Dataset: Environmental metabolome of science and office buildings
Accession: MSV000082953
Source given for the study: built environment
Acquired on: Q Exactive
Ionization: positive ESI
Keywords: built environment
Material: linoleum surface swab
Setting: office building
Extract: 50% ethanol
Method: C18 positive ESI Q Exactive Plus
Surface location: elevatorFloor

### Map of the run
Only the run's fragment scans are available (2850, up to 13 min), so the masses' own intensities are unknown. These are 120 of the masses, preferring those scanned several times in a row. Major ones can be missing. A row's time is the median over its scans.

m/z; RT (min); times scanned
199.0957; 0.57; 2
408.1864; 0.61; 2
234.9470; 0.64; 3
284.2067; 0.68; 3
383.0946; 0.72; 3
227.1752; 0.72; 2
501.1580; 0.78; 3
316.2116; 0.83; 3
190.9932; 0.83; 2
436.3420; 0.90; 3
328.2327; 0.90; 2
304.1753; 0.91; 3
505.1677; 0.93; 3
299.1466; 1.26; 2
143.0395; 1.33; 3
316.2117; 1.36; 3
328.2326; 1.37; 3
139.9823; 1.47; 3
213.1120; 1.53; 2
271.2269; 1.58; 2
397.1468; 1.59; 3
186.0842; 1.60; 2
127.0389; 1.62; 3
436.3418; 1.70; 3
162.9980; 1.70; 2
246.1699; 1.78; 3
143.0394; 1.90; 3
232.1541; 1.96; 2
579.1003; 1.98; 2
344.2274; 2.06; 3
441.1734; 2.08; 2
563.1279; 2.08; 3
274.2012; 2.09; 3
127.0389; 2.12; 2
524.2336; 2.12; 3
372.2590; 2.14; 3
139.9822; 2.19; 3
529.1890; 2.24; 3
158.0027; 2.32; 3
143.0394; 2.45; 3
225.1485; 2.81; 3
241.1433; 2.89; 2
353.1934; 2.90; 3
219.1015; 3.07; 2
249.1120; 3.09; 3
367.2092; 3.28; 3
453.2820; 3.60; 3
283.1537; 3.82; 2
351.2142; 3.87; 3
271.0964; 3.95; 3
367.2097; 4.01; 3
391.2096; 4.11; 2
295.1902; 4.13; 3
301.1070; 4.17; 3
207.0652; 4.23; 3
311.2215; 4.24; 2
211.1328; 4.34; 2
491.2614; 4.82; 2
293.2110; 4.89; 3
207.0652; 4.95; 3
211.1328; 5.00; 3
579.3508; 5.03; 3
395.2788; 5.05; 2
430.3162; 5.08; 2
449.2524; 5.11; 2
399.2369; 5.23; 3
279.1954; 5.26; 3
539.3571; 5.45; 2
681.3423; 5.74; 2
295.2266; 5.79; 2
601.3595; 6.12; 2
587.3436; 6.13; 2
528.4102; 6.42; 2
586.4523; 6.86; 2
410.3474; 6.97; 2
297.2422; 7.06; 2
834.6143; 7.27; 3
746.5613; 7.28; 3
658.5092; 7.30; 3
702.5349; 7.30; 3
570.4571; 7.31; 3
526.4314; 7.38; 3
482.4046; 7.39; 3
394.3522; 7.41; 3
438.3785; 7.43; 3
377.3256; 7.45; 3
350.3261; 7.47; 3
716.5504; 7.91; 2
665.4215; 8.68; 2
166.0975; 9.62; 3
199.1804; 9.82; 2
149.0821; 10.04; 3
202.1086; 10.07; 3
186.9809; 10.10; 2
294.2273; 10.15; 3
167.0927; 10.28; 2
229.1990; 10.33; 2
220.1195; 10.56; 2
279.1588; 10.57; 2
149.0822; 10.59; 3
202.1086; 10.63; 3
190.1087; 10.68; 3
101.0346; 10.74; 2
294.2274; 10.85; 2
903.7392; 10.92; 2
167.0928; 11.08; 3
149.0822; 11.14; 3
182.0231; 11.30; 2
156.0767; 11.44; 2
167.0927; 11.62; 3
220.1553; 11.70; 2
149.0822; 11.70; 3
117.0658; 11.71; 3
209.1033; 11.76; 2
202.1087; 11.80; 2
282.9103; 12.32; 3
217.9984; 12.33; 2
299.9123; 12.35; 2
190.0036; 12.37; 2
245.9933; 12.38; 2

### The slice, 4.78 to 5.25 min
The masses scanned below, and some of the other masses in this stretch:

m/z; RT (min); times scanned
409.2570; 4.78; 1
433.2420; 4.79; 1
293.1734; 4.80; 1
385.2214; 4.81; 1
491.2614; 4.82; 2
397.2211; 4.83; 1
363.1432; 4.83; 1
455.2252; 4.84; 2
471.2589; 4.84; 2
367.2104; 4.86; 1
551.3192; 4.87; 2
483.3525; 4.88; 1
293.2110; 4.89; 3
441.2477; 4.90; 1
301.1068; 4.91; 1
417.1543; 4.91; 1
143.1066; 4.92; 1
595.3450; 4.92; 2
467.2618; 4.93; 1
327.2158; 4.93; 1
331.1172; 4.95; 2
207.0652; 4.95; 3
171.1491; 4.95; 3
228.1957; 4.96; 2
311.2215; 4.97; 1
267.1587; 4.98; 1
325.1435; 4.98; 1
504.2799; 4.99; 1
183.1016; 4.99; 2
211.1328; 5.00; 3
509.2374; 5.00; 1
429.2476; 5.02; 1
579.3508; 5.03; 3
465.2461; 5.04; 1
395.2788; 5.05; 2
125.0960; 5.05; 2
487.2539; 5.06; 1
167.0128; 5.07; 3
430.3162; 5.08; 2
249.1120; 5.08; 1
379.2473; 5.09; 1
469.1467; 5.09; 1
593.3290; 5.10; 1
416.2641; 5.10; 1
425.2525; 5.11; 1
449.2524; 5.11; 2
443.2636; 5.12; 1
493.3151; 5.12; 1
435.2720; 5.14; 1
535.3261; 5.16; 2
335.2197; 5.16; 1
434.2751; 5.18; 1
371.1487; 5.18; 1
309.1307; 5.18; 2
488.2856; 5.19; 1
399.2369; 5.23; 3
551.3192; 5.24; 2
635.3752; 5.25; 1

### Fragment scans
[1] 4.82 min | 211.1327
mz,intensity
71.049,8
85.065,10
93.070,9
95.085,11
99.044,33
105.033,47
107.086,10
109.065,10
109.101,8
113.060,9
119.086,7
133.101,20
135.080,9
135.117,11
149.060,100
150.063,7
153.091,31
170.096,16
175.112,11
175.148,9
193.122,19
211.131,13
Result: Ion formula C12H19O3+; adduct and structure open.
Assigned peaks:
71.049 C4H7O+
85.065 C5H9O+
93.070 C7H9+
95.085 C7H11+
99.044 C5H7O2+
105.033 C7H5O+
107.086 C8H11+
109.065 C7H9O+
109.101 C8H13+
113.060 C6H9O2+ (C6H10O lost)
119.086 C9H11+ (C3H8O3 lost)
133.101 C10H13+ (C2H6O3 lost)
135.080 C9H11O+ (C3H8O2 lost)
135.117 C10H15+ (C2H4O3 lost)
149.060 C9H9O2+
153.091 C9H13O2+ (C3H6O lost)
175.112 C12H15O+ (2 H2O lost)
193.122 C12H17O2+ (H2O lost)
211.131 C12H19O3+ (precursor)

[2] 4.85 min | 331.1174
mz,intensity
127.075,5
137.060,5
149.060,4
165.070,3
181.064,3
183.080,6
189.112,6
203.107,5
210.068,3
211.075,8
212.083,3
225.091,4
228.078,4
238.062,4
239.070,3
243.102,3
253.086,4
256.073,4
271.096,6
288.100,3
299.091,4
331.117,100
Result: C18H19O6+; most likely C18H18O6 as [M+H]+. No structure assigned.
Assigned peaks:
127.075 C7H11O2+
137.060 C8H9O2+
149.060 C9H9O2+
165.070 C13H9+
181.064 C13H9O+
183.080 C13H11O+
203.107 C13H15O2+
210.068 C14H10O2+•
211.075 C14H11O2+
212.083 C14H12O2+•
225.091 C15H13O2+
228.078 C14H12O3+•
238.062 C15H10O3+•
239.070 C15H11O3+ (C3H8O3 lost)
243.102 C15H15O3+ (C3H4O3 lost)
253.086 C16H13O3+ (C2H6O3 lost)
256.073 C15H12O4+•
271.096 C16H15O4+ (C2H4O2 lost)
288.100 C16H16O5+•
299.091 C17H15O5+ (CH4O lost)
331.117 C18H19O6+ (precursor)

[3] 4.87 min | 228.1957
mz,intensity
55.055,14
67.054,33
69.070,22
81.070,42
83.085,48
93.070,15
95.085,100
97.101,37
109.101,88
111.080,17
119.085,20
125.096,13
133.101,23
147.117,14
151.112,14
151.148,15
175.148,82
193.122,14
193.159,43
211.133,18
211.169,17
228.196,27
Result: Ion formula C13H26NO2+; adduct and structure open. Likely class: Fatty Acyls.
Assigned peaks:
55.055 C4H7+
67.054 C5H7+
69.070 C5H9+
81.070 C6H9+
83.085 C6H11+
93.070 C7H9+
95.085 C7H11+
97.101 C7H13+
109.101 C8H13+
111.080 C7H11O+
119.085 C9H11+
125.096 C8H13O+
133.101 C10H13+
147.117 C11H15+
151.112 C10H15O+
151.148 C11H19+ (C2H7NO2 lost)
175.148 C13H19+ (2 H2O + NH3 lost)
193.159 C13H21O+ (H2O + NH3 lost)
211.169 C13H23O2+ (NH3 lost)
228.196 C13H26NO2+ (precursor)

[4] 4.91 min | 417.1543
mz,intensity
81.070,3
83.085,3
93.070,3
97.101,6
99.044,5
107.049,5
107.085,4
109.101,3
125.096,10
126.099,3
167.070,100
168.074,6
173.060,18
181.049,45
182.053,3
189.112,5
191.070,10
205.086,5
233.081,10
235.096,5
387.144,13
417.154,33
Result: Ion formula C22H25O8+; adduct and structure open. Likely class: Furanoid lignans.
Assigned peaks:
97.101 C7H13+
99.044 C5H7O2+
107.049 C7H7O+
125.096 C8H13O+
167.070 C9H11O3+
173.060 C11H9O2+
181.049 C9H9O4+
189.112 C9H17O4+
191.070 C11H11O3+
205.086 C12H13O3+
233.081 C13H13O4+
235.096 C13H15O4+
387.144 C21H23O7+ (CH2O lost)
417.154 C22H25O8+ (precursor)

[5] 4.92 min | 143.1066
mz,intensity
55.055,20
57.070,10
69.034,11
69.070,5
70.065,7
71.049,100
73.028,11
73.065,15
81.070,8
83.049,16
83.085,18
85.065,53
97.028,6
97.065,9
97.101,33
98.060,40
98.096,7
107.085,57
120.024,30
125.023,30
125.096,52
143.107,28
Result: Ion formula C8H15O2+; adduct and structure open.
Assigned peaks:
55.055 C4H7+ (C4H8O2 lost)
57.070 C4H9+ (C4H6O2 lost)
69.034 C4H5O+ (C4H10O lost)
69.070 C5H9+ (C3H6O2 lost)
71.049 C4H7O+ (C4H8O lost)
73.028 C3H5O2+ (C5H10 lost)
73.065 C4H9O+ (C4H6O lost)
81.070 C6H9+ (C2H6O2 lost)
83.049 C5H7O+ (C3H8O lost)
83.085 C6H11+ (C2H4O2 lost)
85.065 C5H9O+ (C3H6O lost)
97.065 C6H9O+ (C2H6O lost)
97.101 C7H13+ (CH2O2 lost)
107.085 C8H11+ (2 H2O lost)
125.096 C8H13O+ (H2O lost)
143.107 C8H15O2+ (precursor)

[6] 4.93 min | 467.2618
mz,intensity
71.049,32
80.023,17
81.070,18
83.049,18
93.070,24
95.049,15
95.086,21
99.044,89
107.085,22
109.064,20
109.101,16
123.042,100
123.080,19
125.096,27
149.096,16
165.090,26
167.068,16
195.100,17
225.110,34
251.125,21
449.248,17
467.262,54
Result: Small ions: 149.096 C10H13O+, 125.096 C8H13O+, 123.080 C8H11O+, 109.101 C8H13+, 109.064 C7H9O+, 107.085 C8H11+, 99.044 C5H7O2+, 95.086 C7H11+, 95.049 C6H7O+, 93.070 C7H9+, 83.049 C5H7O+, 81.070 C6H9+, 71.049 C4H7O+. Tentative formulas, best first: C23H40NaO8+, score 0.32. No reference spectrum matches.

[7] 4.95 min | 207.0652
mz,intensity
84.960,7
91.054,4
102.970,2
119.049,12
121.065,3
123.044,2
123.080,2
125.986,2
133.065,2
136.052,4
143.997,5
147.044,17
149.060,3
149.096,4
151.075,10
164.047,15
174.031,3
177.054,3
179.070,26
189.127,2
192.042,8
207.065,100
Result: C11H11O4+; most likely C11H10O4 as [M+H]+. No structure assigned.
Assigned peaks:
91.054 C7H7+
119.049 C8H7O+ (C3H4O3 lost)
121.065 C8H9O+ (C3H2O3 lost)
123.044 C7H7O2+ (C4H4O2 lost)
123.080 C8H11O+ (C3O3 lost)
133.065 C9H9O+ (C2H2O3 lost)
136.052 C8H8O2+•
147.044 C9H7O2+ (C2H4O2 lost)
149.060 C9H9O2+ (C2H2O2 lost)
151.075 C9H11O2+ (C2O2 lost)
164.047 C9H8O3+•
174.031 C10H6O3+•
177.054 C10H9O3+ (CH2O lost)
179.070 C10H11O3+ (CO lost)
192.042 C10H8O4+•
207.065 C11H11O4+ (precursor)

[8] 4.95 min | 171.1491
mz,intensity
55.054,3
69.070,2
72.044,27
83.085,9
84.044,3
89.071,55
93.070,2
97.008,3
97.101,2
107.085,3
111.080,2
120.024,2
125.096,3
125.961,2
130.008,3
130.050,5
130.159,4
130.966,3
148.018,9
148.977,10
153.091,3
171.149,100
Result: Tentatively 3-Cyclohexyl-1,1-dimethylurea, CN(C)C(=O)NC1CCCCC1 (C9H18N2O, [M+H]+).
Assigned peaks:
55.054 C4H7+
69.070 C5H9+
72.044 C3H6NO+ (C6H13N lost)
83.085 C6H11+ (C3H8N2O lost)
84.044 C4H6NO+ (C5H13N lost)
89.071 C3H9N2O+ (C6H10 lost)
107.085 C8H11+
125.096 C8H13O+ (CH6N2 lost)
171.149 C9H19N2O+ (precursor)
Structure candidates for C9H18N2O [M+H]+, most likely first:
3-Cyclohexyl-1,1-dimethylurea, CN(C)C(=O)NC1CCCCC1 (52%)
none of these (48%)

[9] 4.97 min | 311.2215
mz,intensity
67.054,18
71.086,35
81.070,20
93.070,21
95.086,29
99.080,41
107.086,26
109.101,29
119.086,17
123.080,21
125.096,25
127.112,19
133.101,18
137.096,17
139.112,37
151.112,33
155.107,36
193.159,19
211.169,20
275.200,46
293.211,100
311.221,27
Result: Ion formula C18H31O4+; adduct and structure open.
Assigned peaks:
67.054 C5H7+
71.086 C5H11+
81.070 C6H9+
93.070 C7H9+
95.086 C7H11+
99.080 C6H11O+
107.086 C8H11+
109.101 C8H13+
119.086 C9H11+
123.080 C8H11O+
125.096 C8H13O+
127.112 C8H15O+
133.101 C10H13+
137.096 C9H13O+
139.112 C9H15O+
151.112 C10H15O+
155.107 C9H15O2+
193.159 C13H21O+
211.169 C13H23O2+
275.200 C18H27O2+ (2 H2O lost)
293.211 C18H29O3+ (H2O lost)
311.221 C18H31O4+ (precursor)

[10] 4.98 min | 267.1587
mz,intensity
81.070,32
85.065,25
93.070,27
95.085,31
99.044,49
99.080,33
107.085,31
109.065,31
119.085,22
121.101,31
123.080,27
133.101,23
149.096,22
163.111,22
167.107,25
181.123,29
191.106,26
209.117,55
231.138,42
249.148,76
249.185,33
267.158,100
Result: Ion formula C15H23O4+; adduct and structure open.
Assigned peaks:
81.070 C6H9+
85.065 C5H9O+
93.070 C7H9+
95.085 C7H11+
99.044 C5H7O2+
99.080 C6H11O+
107.085 C8H11+
109.065 C7H9O+
119.085 C9H11+
121.101 C9H13+
123.080 C8H11O+
133.101 C10H13+
149.096 C10H13O+
163.111 C11H15O+
167.107 C10H15O2+
181.123 C11H17O2+ (C4H6O2 lost)
191.106 C12H15O2+ (C3H8O2 lost)
209.117 C12H17O3+ (C3H6O lost)
231.138 C15H19O2+ (2 H2O lost)
249.148 C15H21O3+ (H2O lost)
267.158 C15H23O4+ (precursor)

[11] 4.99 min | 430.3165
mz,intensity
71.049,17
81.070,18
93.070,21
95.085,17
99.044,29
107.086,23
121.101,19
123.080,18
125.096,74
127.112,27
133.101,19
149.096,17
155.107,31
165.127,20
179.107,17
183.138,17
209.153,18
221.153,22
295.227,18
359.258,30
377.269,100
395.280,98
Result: C23H44NO6+; most likely C23H40O6 as [M+NH4]+. No structure assigned.
Assigned peaks:
71.049 C4H7O+
81.070 C6H9+
93.070 C7H9+
95.085 C7H11+
99.044 C5H7O2+
107.086 C8H11+
121.101 C9H13+
123.080 C8H11O+
125.096 C8H13O+
127.112 C8H15O+
133.101 C10H13+
149.096 C10H13O+
155.107 C9H15O2+
165.127 C11H17O+
179.107 C11H15O2+
183.138 C11H19O2+
209.153 C13H21O2+
221.153 C14H21O2+
295.227 C18H31O3+
359.258 C23H35O3+
377.269 C23H37O4+ (2 H2O + NH3 lost)
395.280 C23H39O5+ (H2O + NH3 lost)

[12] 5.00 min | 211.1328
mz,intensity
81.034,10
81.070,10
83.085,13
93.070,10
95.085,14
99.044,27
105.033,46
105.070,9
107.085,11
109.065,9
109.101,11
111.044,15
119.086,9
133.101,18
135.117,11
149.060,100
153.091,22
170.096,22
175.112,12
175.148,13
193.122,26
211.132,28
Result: Ion formula C12H19O3+; adduct and structure open.
Assigned peaks:
81.034 C5H5O+
81.070 C6H9+
83.085 C6H11+
93.070 C7H9+
95.085 C7H11+
99.044 C5H7O2+
105.033 C7H5O+
105.070 C8H9+
107.085 C8H11+
109.065 C7H9O+
109.101 C8H13+
111.044 C6H7O2+
119.086 C9H11+ (C3H8O3 lost)
133.101 C10H13+ (C2H6O3 lost)
135.117 C10H15+ (C2H4O3 lost)
149.060 C9H9O2+
153.091 C9H13O2+ (C3H6O lost)
175.112 C12H15O+ (2 H2O lost)
193.122 C12H17O2+ (H2O lost)
211.132 C12H19O3+ (precursor)

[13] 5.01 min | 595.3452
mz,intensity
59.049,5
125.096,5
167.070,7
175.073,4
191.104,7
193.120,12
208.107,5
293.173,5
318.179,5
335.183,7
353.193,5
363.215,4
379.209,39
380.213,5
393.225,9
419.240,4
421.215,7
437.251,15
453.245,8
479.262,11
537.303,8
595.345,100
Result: C30H52NaO10+; most likely C30H52O10 as [M+Na]+. No structure assigned.
Assigned peaks:
59.049 C3H7O+
125.096 C8H13O+
167.070 C9H11O3+
175.073 C9H12NaO2+
191.104 C10H16NaO2+
193.120 C10H18NaO2+
293.173 C15H26NaO4+
318.179 C17H27NaO4+•
335.183 C17H28NaO5+
353.193 C17H30NaO6+
363.215 C19H32NaO5+
379.209 C19H32NaO6+
419.240 C22H36NaO6+
437.251 C22H38NaO7+
453.245 C22H38NaO8+
479.262 C24H40NaO8+
537.303 C27H46NaO9+ (C3H6O lost)
595.345 C30H52NaO10+ (precursor)

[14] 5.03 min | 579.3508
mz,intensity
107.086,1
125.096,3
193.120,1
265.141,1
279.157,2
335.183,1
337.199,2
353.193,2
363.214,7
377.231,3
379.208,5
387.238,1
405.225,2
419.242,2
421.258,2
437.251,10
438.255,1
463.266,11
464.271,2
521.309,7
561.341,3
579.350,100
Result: Mass differences fit H2O to 561.341. Small ions: 125.096 C8H13O+, 107.086 C8H11+. Tentative formulas, best first: C30H52NaO9+, score 0.32. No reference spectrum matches.

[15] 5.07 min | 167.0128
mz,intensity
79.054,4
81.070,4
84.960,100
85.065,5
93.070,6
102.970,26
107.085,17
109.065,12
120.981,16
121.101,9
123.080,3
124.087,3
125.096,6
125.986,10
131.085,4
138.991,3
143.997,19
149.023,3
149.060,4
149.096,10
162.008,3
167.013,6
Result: Likely calcium adduct ion: CaC5H7N2O2+.

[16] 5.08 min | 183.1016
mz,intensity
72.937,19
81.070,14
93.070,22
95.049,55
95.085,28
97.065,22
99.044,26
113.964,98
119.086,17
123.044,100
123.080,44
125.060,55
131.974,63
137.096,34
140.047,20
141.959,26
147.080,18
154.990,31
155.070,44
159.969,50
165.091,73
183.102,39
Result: C10H15O3+; most likely C10H14O3 as [M+H]+. No structure assigned.
Assigned peaks:
81.070 C6H9+
93.070 C7H9+ (C3H6O3 lost)
95.049 C6H7O+ (C4H8O2 lost)
95.085 C7H11+ (C3H4O3 lost)
97.065 C6H9O+ (C4H6O2 lost)
99.044 C5H7O2+ (C5H8O lost)
119.086 C9H11+ (CH2O2 + H2O lost)
123.044 C7H7O2+ (C3H8O lost)
123.080 C8H11O+ (C2H4O2 lost)
125.060 C7H9O2+ (C3H6O lost)
137.096 C9H13O+ (CH2O2 lost)
140.047 C7H8O3+•
147.080 C10H11O+ (2 H2O lost)
155.070 C8H11O3+ (C2H4 lost)
165.091 C10H13O2+ (H2O lost)
183.102 C10H15O3+ (precursor)

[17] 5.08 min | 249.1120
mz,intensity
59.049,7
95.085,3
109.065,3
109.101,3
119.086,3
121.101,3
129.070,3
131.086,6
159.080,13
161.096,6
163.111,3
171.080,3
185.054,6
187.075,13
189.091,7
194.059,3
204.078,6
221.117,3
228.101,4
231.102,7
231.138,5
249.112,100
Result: Ion formula C14H17O4+; adduct and structure open.
Assigned peaks:
59.049 C3H7O+
95.085 C7H11+
109.065 C7H9O+
109.101 C8H13+
119.086 C9H11+
121.101 C9H13+
129.070 C10H9+
131.086 C10H11+
159.080 C11H11O+ (C3H6O3 lost)
161.096 C11H13O+ (C3H4O3 lost)
163.111 C11H15O+ (C3H2O3 lost)
171.080 C12H11O+ (C2H6O3 lost)
187.075 C12H11O2+ (C2H6O2 lost)
189.091 C12H13O2+ (C2H4O2 lost)
204.078 C12H12O3+•
221.117 C13H17O3+ (CO lost)
231.102 C14H15O3+ (H2O lost)
249.112 C14H17O4+ (precursor)

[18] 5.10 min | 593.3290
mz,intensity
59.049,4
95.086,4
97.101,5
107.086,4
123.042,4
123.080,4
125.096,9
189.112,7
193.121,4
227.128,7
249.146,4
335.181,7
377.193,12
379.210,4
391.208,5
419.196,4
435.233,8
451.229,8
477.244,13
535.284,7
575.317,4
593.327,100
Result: Tentative composition C30H50NaO10+.
Assigned peaks:
59.049 C3H7O+
95.086 C7H11+
97.101 C7H13+
107.086 C8H11+
123.042 C5H8NaO2+
123.080 C8H11O+
125.096 C8H13O+
189.112 C9H17O4+
193.121 C10H18NaO2+
227.128 C12H19O4+
249.146 C13H22NaO3+
377.193 C19H30NaO6+
379.210 C19H32NaO6+
391.208 C20H32NaO6+
451.229 C22H36NaO8+
575.317 C30H48NaO9+ (H2O lost)
593.327 C30H50NaO10+ (precursor)

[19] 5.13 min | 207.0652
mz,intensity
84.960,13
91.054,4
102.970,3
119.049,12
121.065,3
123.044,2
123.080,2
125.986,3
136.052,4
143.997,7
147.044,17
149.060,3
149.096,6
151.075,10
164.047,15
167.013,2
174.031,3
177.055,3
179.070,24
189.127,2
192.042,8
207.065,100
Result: Ion formula C11H11O4+; adduct and structure open.
Assigned peaks:
91.054 C7H7+
119.049 C8H7O+ (C3H4O3 lost)
121.065 C8H9O+ (C3H2O3 lost)
123.044 C7H7O2+ (C4H4O2 lost)
123.080 C8H11O+ (C3O3 lost)
136.052 C8H8O2+•
147.044 C9H7O2+ (C2H4O2 lost)
149.060 C9H9O2+ (C2H2O2 lost)
151.075 C9H11O2+ (C2O2 lost)
164.047 C9H8O3+•
174.031 C10H6O3+•
177.055 C10H9O3+ (CH2O lost)
179.070 C10H11O3+ (CO lost)
192.042 C10H8O4+•
207.065 C11H11O4+ (precursor)

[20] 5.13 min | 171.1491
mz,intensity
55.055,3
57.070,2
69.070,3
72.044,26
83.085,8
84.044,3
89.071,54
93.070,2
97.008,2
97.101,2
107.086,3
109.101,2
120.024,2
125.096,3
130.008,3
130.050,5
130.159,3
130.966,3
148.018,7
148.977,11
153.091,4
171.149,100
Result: [M+H]+ of C9H18N2O; a weak lead is 3-Cyclohexyl-1,1-dimethylurea, CN(C)C(=O)NC1CCCCC1 or something close to it.
Assigned peaks:
55.055 C4H7+
69.070 C5H9+
72.044 C3H6NO+ (C6H13N lost)
83.085 C6H11+ (C3H8N2O lost)
84.044 C4H6NO+ (C5H13N lost)
89.071 C3H9N2O+ (C6H10 lost)
107.086 C8H11+
125.096 C8H13O+ (CH6N2 lost)
171.149 C9H19N2O+ (precursor)
Structure candidates for C9H18N2O [M+H]+, most likely first:
3-Cyclohexyl-1,1-dimethylurea, CN(C)C(=O)NC1CCCCC1 (30%)
none of these (70%)

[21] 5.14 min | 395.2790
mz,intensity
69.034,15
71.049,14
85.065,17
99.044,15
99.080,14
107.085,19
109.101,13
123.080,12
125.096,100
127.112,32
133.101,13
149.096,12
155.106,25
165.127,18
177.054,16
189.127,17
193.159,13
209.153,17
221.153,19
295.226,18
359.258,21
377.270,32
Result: Comes out with scan 11, and the two masses fit one molecule, C23H40O6, as [M+NH4]+ there and [M+H-H2O]+ here. The ion is then C23H39O5+.
Assigned peaks:
69.034 C4H5O+
71.049 C4H7O+
85.065 C5H9O+
99.044 C5H7O2+
99.080 C6H11O+
107.085 C8H11+
109.101 C8H13+
123.080 C8H11O+
125.096 C8H13O+
127.112 C8H15O+
133.101 C10H13+
149.096 C10H13O+
155.106 C9H15O2+
165.127 C11H17O+
177.054 C10H9O3+
189.127 C13H17O+
193.159 C13H21O+
209.153 C13H21O2+
221.153 C14H21O2+
295.226 C18H31O3+
359.258 C23H35O3+ (2 H2O lost)
377.270 C23H37O4+ (H2O lost)

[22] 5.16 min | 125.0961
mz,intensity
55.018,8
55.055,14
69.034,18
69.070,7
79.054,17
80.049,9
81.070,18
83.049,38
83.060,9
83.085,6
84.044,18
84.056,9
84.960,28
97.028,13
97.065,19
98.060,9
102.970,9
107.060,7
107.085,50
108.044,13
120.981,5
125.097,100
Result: Ion formula C8H13O+; adduct and structure open.
Assigned peaks:
55.018 C3H3O+ (C5H10 lost)
55.055 C4H7+ (C4H6O lost)
69.034 C4H5O+ (C4H8 lost)
69.070 C5H9+ (C3H4O lost)
79.054 C6H7+ (C2H6O lost)
81.070 C6H9+ (C2H4O lost)
83.049 C5H7O+ (C3H6 lost)
83.085 C6H11+ (C2H2O lost)
97.065 C6H9O+ (C2H4 lost)
107.085 C8H11+ (H2O lost)
125.097 C8H13O+ (precursor)
Structure candidates for C8H12O [M+H]+, most likely first:
2,4-Octadienal, CCCC=CC=CC=O (13%)
2,3-Dimethyl-2-cyclohexen-1-one, CC1=C(C)C(=O)CCC1 (10%)
2-butylfuran, CCCCc1ccco1 (7%)
none of these (70%)

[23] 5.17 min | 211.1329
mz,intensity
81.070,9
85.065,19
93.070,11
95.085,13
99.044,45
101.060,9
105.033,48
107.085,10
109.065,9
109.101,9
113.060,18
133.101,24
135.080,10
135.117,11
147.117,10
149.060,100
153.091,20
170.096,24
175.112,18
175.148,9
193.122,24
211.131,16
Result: Ion formula C12H19O3+; adduct and structure open.
Assigned peaks:
81.070 C6H9+
85.065 C5H9O+
93.070 C7H9+
95.085 C7H11+
99.044 C5H7O2+
101.060 C5H9O2+
105.033 C7H5O+
107.085 C8H11+
109.065 C7H9O+
109.101 C8H13+
113.060 C6H9O2+ (C6H10O lost)
133.101 C10H13+ (C2H6O3 lost)
135.080 C9H11O+ (C3H8O2 lost)
135.117 C10H15+ (C2H4O3 lost)
147.117 C11H15+ (CH2O2 + H2O lost)
149.060 C9H9O2+
153.091 C9H13O2+ (C3H6O lost)
175.112 C12H15O+ (2 H2O lost)
193.122 C12H17O2+ (H2O lost)
211.131 C12H19O3+ (precursor)

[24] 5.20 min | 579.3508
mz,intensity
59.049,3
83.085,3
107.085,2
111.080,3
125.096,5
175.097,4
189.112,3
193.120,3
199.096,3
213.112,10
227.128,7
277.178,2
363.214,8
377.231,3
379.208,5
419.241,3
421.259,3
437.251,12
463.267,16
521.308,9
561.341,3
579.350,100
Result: Mass differences fit H2O to 561.341. Tentative formulas, best first: C30H52NaO9+, score 0.59. The first would be C30H52O9 as [M+Na]+. If C30H52NaO9+: assigned ions: 561.341 C30H50NaO8+, 521.308 C27H46NaO8+, 463.267 C24H40NaO7+, 437.251 C22H38NaO7+, 421.259 C24H37O6+, 419.241 C22H36NaO6+, 379.208 C19H32NaO6+, 377.231 C20H34NaO5+, 363.214 C19H32NaO5+, 277.178 C15H26NaO3+, 227.128 C12H19O4+, 213.112 C11H17O4+, 199.096 C10H15O4+, 193.120 C10H18NaO2+, 189.112 C9H17O4+, 175.097 C8H15O4+, 125.096 C8H13O+, 111.080 C7H11O+, 107.085 C8H11+, 83.085 C6H11+, 59.049 C3H7O+. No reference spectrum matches.

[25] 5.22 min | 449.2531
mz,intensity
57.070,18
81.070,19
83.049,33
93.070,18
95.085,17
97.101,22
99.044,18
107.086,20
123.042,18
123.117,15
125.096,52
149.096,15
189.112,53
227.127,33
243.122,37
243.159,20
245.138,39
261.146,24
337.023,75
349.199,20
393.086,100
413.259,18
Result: Tentative composition C20H42NaO7S+. The call may need more than this one scan.
Assigned peaks:
57.070 C4H9+
81.070 C6H9+
83.049 C5H7O+
93.070 C7H9+
95.085 C7H11+
97.101 C7H13+
99.044 C5H7O2+
107.086 C8H11+
123.117 C9H15+
125.096 C8H13O+
149.096 C10H13O+
189.112 C9H17O4+
227.127 C12H19O4+
243.122 C12H19O5+
243.159 C13H23O4+
245.138 C12H21O5+
Structure candidates for C20H42O7S [M+Na]+, most likely first:
2-[2-(2-tetradecoxyethoxy)ethoxy]ethyl hydrogen sulfate, CCCCCCCCCCCCCCOCCOCCOCCOS(=O)(=O)O (38%)
none of these (62%)

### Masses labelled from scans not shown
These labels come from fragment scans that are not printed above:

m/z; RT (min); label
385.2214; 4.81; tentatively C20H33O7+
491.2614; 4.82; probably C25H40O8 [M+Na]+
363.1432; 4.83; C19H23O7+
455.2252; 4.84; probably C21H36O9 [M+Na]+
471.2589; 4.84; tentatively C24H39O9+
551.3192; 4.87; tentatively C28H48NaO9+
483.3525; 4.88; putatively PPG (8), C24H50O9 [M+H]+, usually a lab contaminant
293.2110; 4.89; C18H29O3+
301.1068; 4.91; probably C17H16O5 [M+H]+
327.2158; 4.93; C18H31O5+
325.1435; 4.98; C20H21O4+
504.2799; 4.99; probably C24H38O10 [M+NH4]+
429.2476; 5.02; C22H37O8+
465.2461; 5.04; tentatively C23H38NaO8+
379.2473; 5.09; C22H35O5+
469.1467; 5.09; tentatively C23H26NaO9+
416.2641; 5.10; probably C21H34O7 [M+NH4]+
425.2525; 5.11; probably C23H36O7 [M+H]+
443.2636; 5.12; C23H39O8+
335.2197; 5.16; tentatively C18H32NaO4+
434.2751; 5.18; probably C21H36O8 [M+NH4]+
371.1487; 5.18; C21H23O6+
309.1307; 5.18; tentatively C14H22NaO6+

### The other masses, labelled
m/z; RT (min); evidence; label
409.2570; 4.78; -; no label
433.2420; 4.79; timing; probably [M+H]+ of the molecule that gives 455.2252 (C21H36O9)
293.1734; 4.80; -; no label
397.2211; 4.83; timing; probably [M+H-2H2O]+ of the molecule that gives 455.2252 (C21H36O9)
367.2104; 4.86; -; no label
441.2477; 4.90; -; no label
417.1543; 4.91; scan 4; C22H25O8+
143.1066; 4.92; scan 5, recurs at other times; C8H15O2+ (perhaps background, or a peak's tail)
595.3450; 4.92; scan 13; probably C30H52O10 [M+Na]+
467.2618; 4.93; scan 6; no label
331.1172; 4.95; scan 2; probably C18H18O6 [M+H]+
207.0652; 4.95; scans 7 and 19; probably C11H10O4 [M+H]+
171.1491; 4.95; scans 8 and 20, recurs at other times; tentatively 3-Cyclohexyl-1,1-dimethylurea, C9H18N2O [M+H]+ (perhaps background, or a peak's tail)
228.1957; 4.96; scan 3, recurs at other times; C13H26NO2+ (perhaps background, or a peak's tail)
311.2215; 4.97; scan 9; C18H31O4+
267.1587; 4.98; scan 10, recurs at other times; C15H23O4+ (perhaps background, or a peak's tail)
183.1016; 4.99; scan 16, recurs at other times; probably C10H14O3 [M+H]+ (perhaps background, or a peak's tail)
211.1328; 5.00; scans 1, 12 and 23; C12H19O3+
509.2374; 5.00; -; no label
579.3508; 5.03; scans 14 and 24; no label
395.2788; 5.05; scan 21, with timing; probably [M+H-H2O]+ of the molecule that gives 430.3162 (C23H40O6)
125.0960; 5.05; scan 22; C8H13O+
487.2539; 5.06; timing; probably [M+H]+ of the molecule that gives 504.2799 (C24H38O10)
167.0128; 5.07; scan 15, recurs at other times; probably a calcium adduct ion (perhaps background, or a peak's tail)
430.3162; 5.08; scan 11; probably C23H40O6 [M+NH4]+
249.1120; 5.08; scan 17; C14H17O4+
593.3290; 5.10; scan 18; tentatively C30H50NaO10+
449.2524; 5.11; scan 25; tentatively C20H42NaO7S+
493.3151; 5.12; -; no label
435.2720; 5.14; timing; probably [M+Na]+ of the molecule that gives 430.3162 (C23H40O6)
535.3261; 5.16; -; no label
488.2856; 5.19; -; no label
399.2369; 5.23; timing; probably [M+H-H2O]+ of the molecule that gives 434.2751 (C21H36O8)
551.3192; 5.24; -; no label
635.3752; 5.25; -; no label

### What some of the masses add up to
- At 4.84 min, 3 masses probably come from one molecule, C21H36O9: 455.2252 [M+Na]+, 433.2420 [M+H]+ and 397.2211 [M+H-2H2O]+.
- At 4.99 min, 2 masses probably come from one molecule, C24H38O10: 504.2799 [M+NH4]+ and 487.2539 [M+H]+.
- At 5.08 min, 3 masses probably come from one molecule, C23H40O6: 430.3162 [M+NH4]+, 435.2720 [M+Na]+ and 395.2788 [M+H-H2O]+.
- At 5.18 min, 2 masses probably come from one molecule, C21H36O8: 434.2751 [M+NH4]+ and 399.2369 [M+H-H2O]+.